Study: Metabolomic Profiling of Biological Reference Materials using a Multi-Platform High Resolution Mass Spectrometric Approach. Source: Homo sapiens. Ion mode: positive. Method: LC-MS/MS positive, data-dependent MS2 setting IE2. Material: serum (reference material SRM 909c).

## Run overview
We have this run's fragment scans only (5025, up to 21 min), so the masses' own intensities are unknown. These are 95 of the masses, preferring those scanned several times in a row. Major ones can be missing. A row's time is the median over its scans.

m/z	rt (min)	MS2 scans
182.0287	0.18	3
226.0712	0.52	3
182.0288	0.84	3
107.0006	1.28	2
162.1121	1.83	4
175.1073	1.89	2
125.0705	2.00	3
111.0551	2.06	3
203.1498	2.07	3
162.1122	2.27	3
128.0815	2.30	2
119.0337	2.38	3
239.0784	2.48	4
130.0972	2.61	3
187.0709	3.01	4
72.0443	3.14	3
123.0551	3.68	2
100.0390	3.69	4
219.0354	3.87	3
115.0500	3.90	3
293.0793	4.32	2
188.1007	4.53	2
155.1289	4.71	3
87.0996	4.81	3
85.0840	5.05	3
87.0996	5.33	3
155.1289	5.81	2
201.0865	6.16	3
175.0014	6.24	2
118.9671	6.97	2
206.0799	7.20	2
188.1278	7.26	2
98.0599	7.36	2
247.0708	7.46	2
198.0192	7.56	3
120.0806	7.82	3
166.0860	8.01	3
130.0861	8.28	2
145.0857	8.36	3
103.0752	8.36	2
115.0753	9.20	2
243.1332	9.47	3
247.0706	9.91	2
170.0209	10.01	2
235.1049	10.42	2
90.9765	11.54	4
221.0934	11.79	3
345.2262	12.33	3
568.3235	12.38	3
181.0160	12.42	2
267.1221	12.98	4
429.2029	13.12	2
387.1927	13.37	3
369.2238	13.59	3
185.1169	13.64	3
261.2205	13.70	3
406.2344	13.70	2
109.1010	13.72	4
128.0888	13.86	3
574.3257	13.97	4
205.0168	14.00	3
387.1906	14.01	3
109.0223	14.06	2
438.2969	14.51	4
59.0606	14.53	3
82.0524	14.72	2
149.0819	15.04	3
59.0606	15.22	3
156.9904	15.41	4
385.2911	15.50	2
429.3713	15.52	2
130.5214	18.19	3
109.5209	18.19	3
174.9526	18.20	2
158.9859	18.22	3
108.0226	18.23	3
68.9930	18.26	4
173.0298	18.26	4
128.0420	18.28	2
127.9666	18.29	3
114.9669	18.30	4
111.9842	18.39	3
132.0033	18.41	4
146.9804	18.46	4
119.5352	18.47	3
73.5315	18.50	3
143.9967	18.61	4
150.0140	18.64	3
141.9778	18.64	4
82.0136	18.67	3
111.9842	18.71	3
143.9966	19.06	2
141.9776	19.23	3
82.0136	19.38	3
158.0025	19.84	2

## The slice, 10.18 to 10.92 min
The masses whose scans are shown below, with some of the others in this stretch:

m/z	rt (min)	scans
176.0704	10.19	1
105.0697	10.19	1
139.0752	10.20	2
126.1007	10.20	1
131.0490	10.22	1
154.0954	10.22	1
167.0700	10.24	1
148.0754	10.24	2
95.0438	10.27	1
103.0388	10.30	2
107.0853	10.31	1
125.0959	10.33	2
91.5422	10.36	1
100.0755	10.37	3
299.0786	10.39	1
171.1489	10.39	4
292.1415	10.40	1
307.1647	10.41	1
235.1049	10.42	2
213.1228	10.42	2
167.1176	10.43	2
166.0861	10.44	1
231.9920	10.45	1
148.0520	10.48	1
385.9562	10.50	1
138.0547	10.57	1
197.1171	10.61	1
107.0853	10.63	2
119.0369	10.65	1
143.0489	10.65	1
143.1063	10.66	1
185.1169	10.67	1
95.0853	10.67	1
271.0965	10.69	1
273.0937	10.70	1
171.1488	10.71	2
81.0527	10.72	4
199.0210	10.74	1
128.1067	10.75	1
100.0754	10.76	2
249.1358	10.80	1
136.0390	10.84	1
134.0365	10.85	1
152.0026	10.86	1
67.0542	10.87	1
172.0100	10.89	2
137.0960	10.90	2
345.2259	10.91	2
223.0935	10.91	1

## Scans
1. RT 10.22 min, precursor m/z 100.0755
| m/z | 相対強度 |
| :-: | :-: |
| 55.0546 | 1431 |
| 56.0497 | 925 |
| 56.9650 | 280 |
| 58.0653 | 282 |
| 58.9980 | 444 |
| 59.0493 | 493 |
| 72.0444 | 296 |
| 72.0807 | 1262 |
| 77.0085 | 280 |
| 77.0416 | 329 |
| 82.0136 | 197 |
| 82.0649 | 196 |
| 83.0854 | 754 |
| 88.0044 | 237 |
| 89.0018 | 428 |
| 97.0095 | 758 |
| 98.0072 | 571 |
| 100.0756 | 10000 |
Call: Ion formula C5H10NO+; adduct and structure open. Confidence 1.00.
Fragment ions: 55.0546 = C4H7+ loss of CH3NO; 56.0497 = C3H6N+ loss of C2H4O; 58.0653 = C3H8N+ loss of C2H2O; 59.0493 = C3H7O+ loss of C2H3N; 72.0444 = C3H6NO+ loss of C2H4; 72.0807 = C4H10N+ loss of CO; 82.0649 = C5H8N+ loss of H2O; 100.0756 = precursor

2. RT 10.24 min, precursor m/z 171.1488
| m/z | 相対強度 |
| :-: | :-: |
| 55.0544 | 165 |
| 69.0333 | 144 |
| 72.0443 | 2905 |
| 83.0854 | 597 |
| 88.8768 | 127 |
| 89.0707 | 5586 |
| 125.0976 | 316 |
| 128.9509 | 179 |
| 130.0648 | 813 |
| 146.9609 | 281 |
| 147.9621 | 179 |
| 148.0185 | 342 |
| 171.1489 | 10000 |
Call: Likely formula C9H18N2O ([M+H]+, ion C9H19N2O+). Confidence 0.91.
Candidates for C9H18N2O [M+H]+, with the chance of each: 3-Cyclohexyl-1,1-dimethylurea, CN(C)C(=O)NC1CCCCC1: 37%; other: 63%
Fragment ions: 72.0443 = C3H6NO+ loss of C6H13N; 83.0854 = C6H11+ loss of C3H8N2O; 89.0707 = C3H9N2O+ loss of C6H10; 171.1489 = precursor

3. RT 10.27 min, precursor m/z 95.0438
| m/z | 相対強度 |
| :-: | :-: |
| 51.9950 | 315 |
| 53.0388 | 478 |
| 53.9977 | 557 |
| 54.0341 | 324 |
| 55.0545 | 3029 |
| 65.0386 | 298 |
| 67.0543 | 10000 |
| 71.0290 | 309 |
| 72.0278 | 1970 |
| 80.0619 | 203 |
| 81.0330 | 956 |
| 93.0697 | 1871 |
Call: No formula scored well. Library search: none.

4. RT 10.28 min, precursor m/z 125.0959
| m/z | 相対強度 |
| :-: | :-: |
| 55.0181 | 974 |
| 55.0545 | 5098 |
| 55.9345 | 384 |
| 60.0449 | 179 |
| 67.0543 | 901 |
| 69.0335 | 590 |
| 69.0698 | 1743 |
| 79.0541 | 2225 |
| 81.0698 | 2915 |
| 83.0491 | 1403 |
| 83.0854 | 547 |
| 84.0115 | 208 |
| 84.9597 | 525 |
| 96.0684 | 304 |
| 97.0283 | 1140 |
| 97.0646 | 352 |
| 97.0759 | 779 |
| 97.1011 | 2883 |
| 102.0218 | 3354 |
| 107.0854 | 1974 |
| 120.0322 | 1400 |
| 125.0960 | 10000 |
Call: Ion formula C8H13O+; adduct and structure open. Confidence 1.00.
Fragment ions: 55.0181 = C3H3O+ loss of C5H10; 55.0545 = C4H7+ loss of C4H6O; 67.0543 = C5H7+ loss of C3H6O; 69.0335 = C4H5O+ loss of C4H8; 69.0698 = C5H9+ loss of C3H4O; 79.0541 = C6H7+ loss of C2H6O; 81.0698 = C6H9+ loss of C2H4O; 83.0491 = C5H7O+ loss of C3H6; 83.0854 = C6H11+ loss of C2H2O; 97.0646 = C6H9O+ loss of C2H4; 97.1011 = C7H13+ loss of CO; 107.0854 = C8H11+ loss of H2O; 125.0960 = precursor

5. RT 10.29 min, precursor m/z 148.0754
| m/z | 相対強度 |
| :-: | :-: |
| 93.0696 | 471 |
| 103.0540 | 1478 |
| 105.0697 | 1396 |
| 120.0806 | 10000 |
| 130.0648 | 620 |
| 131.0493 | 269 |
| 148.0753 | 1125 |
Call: Ion formula C9H10NO+; adduct and structure open. Confidence 1.00.
Candidates for C9H11NO2 [M+H-H2O]+, with the chance of each: Phenylalanine, NC(Cc1ccccc1)C(=O)O: 18%; other: 82%
Fragment ions: 93.0696 = C7H9+ loss of C2HNO; 103.0540 = C8H7+ loss of CH3NO; 105.0697 = C8H9+ loss of HNCO; 120.0806 = C8H10N+ loss of CO; 130.0648 = C9H8N+ loss of H2O; 148.0753 = precursor

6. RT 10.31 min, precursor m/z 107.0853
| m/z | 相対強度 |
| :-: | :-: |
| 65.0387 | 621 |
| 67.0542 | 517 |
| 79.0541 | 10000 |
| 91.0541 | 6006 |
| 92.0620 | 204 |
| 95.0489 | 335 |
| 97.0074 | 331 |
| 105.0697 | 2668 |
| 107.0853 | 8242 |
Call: Ion formula C8H11+; adduct and structure open. Confidence 1.00.
Fragment ions: 65.0387 = C5H5+ loss of C3H6; 67.0542 = C5H7+ loss of C3H4; 79.0541 = C6H7+ loss of C2H4; 91.0541 = C7H7+ loss of CH4; 107.0853 = precursor

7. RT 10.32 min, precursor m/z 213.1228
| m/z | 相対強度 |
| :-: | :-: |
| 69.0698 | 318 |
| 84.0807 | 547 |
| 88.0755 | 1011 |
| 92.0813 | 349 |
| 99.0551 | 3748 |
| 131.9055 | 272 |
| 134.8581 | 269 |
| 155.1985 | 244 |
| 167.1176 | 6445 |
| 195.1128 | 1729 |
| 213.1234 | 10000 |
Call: Likely formula C10H16N2O3 ([M+H]+, ion C10H17N2O3+). Confidence 0.94.
Fragment ions: 69.0698 = C5H9+; 84.0807 = C5H10N+; 88.0755 = C4H10NO+; 99.0551 = C4H7N2O+; 167.1176 = C9H15N2O+ loss of CH2O2; 195.1128 = C10H15N2O2+ loss of H2O; 213.1234 = precursor

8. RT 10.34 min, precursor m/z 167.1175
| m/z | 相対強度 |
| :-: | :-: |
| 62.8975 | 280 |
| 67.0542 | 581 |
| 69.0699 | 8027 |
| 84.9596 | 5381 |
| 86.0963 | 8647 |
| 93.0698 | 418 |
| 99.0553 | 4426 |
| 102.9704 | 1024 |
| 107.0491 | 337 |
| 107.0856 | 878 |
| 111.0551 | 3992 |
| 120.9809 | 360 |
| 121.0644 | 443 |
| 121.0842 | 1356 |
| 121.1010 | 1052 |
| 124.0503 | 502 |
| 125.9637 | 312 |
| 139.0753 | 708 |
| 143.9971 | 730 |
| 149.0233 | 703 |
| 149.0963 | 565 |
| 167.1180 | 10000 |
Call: Ion formula C9H15N2O+; adduct and structure open. Confidence 0.99.
Fragment ions: 67.0542 = C5H7+; 69.0699 = C5H9+ loss of C4H6N2O; 86.0963 = C5H12N+ loss of C4H3NO; 93.0698 = C7H9+ loss of C2H6N2O; 99.0553 = C4H7N2O+ loss of C5H8; 107.0856 = C8H11+ loss of CH4N2O; 111.0551 = C5H7N2O+ loss of C4H8; 121.0644 = C8H9O+ loss of CH6N2; 167.1180 = precursor

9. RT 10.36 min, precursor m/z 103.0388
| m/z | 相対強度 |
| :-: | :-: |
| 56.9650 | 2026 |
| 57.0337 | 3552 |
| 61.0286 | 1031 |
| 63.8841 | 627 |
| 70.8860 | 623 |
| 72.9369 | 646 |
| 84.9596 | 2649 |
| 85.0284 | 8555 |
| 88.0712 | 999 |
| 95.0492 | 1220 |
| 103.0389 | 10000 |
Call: Likely formula C4H6O3 ([M+H]+, ion C4H7O3+). Confidence 0.96.
Candidates for C4H6O3 [M+H]+, with the chance of each: Acetoacetic acid, CC(=O)CC(=O)O: 9%; O=C1CC(O)CO1: 6%; 3,4-dihydroxybut-3-en-2-one, CC(=O)C(O)=CO: 5%; other: 80%
Fragment ions: 57.0337 = C3H5O+ loss of CH2O2; 61.0286 = C2H5O2+ loss of C2H2O; 85.0284 = C4H5O2+ loss of H2O; 103.0389 = precursor

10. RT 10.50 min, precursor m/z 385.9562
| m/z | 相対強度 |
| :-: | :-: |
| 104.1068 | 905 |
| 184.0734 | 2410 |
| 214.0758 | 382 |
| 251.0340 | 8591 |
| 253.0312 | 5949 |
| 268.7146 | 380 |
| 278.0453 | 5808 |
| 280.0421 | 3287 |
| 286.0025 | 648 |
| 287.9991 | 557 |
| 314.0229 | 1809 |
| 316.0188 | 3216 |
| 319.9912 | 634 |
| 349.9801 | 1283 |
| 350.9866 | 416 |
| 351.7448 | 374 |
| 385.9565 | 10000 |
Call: Mass differences fit HCl to 349.9801. Low-mass fragments fit 104.1068 C5H14NO+. No formula scored well. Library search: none.

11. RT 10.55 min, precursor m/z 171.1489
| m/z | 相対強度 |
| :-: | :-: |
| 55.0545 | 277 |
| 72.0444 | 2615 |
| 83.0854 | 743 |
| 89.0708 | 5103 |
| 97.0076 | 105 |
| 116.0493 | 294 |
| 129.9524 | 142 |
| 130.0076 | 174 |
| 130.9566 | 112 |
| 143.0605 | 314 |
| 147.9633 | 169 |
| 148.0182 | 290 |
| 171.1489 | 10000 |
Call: Likely formula C9H18N2O ([M+H]+, ion C9H19N2O+). Confidence 0.93.
Candidates for C9H18N2O [M+H]+, with the chance of each: 3-Cyclohexyl-1,1-dimethylurea, CN(C)C(=O)NC1CCCCC1: 38%; other: 62%
Fragment ions: 55.0545 = C4H7+; 72.0444 = C3H6NO+ loss of C6H13N; 83.0854 = C6H11+ loss of C3H8N2O; 89.0708 = C3H9N2O+ loss of C6H10; 171.1489 = precursor

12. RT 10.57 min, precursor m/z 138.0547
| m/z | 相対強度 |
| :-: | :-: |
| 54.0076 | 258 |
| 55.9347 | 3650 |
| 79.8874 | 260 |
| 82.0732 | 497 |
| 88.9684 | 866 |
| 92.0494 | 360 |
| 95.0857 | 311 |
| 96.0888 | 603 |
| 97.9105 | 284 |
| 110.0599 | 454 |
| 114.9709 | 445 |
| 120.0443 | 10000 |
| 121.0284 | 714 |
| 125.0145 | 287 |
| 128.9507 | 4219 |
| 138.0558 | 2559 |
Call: Ion formula C7H8NO2+; adduct and structure open. Confidence 1.00.
Fragment ions: 110.0599 = C6H8NO+ loss of CO; 120.0443 = C7H6NO+ loss of H2O; 121.0284 = C7H5O2+ loss of NH3; 138.0558 = precursor

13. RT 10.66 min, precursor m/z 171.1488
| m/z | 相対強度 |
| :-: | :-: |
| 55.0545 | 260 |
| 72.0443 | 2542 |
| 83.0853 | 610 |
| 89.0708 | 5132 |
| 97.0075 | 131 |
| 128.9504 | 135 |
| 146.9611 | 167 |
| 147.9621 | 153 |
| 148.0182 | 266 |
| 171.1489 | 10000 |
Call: Likely formula C9H18N2O ([M+H]+, ion C9H19N2O+). Confidence 0.93.
Candidates for C9H18N2O [M+H]+, with the chance of each: 3-Cyclohexyl-1,1-dimethylurea, CN(C)C(=O)NC1CCCCC1: 38%; other: 62%
Fragment ions: 55.0545 = C4H7+; 72.0443 = C3H6NO+ loss of C6H13N; 83.0853 = C6H11+ loss of C3H8N2O; 89.0708 = C3H9N2O+ loss of C6H10; 171.1489 = precursor

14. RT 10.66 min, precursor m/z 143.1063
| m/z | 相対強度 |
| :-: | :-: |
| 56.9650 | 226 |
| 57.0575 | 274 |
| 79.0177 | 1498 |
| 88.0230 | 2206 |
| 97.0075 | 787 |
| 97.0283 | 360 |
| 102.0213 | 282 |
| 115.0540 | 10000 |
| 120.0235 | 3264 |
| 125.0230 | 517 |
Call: Ion formula C8H15O2+; adduct and structure open. Much of the strong signal is not assigned to this ion.

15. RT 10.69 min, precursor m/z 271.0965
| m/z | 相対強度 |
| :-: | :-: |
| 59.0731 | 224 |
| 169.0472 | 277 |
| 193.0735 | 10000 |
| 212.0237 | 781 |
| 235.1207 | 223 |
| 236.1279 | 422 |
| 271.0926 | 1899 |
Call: Tentative formulas, best first: C14H17ClN2Na+, score 0.09. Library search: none.

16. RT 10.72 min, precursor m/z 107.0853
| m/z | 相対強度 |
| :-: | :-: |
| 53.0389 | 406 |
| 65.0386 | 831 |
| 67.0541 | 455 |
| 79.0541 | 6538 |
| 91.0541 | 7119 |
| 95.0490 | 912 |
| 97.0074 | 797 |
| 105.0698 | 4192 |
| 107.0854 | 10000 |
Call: Ion formula C8H11+; adduct and structure open. Confidence 1.00.
Fragment ions: 53.0389 = C4H5+ loss of C4H6; 65.0386 = C5H5+ loss of C3H6; 67.0541 = C5H7+ loss of C3H4; 79.0541 = C6H7+ loss of C2H4; 91.0541 = C7H7+ loss of CH4; 107.0854 = precursor

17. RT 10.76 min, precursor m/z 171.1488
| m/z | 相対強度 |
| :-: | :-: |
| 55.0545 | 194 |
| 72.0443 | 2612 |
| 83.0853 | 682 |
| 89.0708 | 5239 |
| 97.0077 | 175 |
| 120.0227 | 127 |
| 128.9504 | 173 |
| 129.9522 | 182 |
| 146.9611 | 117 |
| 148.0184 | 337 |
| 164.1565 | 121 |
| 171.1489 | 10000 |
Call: Likely formula C9H18N2O ([M+H]+, ion C9H19N2O+). Confidence 0.93.
Candidates for C9H18N2O [M+H]+, with the chance of each: 3-Cyclohexyl-1,1-dimethylurea, CN(C)C(=O)NC1CCCCC1: 38%; other: 62%
Fragment ions: 72.0443 = C3H6NO+ loss of C6H13N; 83.0853 = C6H11+ loss of C3H8N2O; 89.0708 = C3H9N2O+ loss of C6H10; 171.1489 = precursor

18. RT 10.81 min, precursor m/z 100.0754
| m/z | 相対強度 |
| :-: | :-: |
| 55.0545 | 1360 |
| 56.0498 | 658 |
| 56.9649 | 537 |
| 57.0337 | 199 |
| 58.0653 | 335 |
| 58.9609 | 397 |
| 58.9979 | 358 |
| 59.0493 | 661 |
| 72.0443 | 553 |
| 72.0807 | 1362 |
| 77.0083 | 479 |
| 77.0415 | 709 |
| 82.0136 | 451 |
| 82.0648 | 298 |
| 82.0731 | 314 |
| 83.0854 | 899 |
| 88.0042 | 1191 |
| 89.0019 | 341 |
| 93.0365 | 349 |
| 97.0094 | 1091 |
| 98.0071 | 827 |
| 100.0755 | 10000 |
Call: Ion formula C5H10NO+; adduct and structure open.

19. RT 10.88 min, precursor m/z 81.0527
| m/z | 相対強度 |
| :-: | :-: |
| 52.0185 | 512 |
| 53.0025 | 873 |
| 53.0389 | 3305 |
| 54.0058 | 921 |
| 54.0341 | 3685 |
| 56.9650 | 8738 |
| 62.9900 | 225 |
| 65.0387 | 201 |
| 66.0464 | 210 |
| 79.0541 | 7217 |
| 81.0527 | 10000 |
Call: No formula scored well. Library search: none.

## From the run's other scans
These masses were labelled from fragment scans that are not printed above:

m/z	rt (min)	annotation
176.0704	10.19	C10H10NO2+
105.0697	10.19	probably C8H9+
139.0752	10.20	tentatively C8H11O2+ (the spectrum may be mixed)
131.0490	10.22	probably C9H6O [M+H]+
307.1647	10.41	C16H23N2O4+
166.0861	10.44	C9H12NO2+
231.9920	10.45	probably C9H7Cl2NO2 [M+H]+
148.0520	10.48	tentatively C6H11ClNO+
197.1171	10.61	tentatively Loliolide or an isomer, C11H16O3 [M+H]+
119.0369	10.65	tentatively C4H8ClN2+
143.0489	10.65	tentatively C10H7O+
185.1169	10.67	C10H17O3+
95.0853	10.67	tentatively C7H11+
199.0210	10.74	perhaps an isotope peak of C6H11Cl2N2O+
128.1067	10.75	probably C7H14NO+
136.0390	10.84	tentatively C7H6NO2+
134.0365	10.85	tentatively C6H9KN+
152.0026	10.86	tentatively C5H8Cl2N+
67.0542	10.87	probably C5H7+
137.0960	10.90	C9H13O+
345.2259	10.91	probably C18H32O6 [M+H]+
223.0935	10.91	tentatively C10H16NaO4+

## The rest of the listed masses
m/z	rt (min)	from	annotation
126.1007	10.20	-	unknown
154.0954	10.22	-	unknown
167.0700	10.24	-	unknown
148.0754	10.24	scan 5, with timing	probably [M+NH4]+ of the molecule that gives 131.0490 (C9H6O)
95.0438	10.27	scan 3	unknown
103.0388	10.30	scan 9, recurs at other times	probably C4H6O3 [M+H]+ (perhaps background, or a peak's tail)
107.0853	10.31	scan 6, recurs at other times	C8H11+ (perhaps background, or a peak's tail)
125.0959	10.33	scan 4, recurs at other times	C8H13O+ (perhaps background, or a peak's tail)
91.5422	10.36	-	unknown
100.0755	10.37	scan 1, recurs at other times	C5H10NO+ (perhaps background, or a peak's tail)
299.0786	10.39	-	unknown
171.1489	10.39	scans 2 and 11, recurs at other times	probably C9H18N2O [M+H]+ (perhaps background, or a peak's tail)
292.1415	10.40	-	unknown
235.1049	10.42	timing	probably [M+Na]+ of the molecule that gives 213.1228 (C10H16N2O3)
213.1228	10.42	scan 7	probably C10H16N2O3 [M+H]+
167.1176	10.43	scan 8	C9H15N2O+
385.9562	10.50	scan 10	unknown
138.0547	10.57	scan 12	C7H8NO2+
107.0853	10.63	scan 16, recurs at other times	C8H11+ (perhaps background, or a peak's tail)
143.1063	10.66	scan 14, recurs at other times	probably C8H15O2+ (the spectrum may be mixed) (perhaps background, or a peak's tail)
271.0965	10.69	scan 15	unknown
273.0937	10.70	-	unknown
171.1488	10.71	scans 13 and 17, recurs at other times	probably C9H18N2O [M+H]+ (perhaps background, or a peak's tail)
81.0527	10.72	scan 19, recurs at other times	unknown (perhaps background, or a peak's tail)
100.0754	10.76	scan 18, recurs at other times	probably C5H10NO+ (perhaps background, or a peak's tail)
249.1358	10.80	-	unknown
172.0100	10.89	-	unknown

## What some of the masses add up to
- At 10.22 min, 2 masses probably come from one molecule, C9H6O: 131.0490 [M+H]+ and 148.0754 [M+NH4]+.
- At 10.42 min, 2 masses probably come from one molecule, C10H16N2O3: 213.1228 [M+H]+ and 235.1049 [M+Na]+.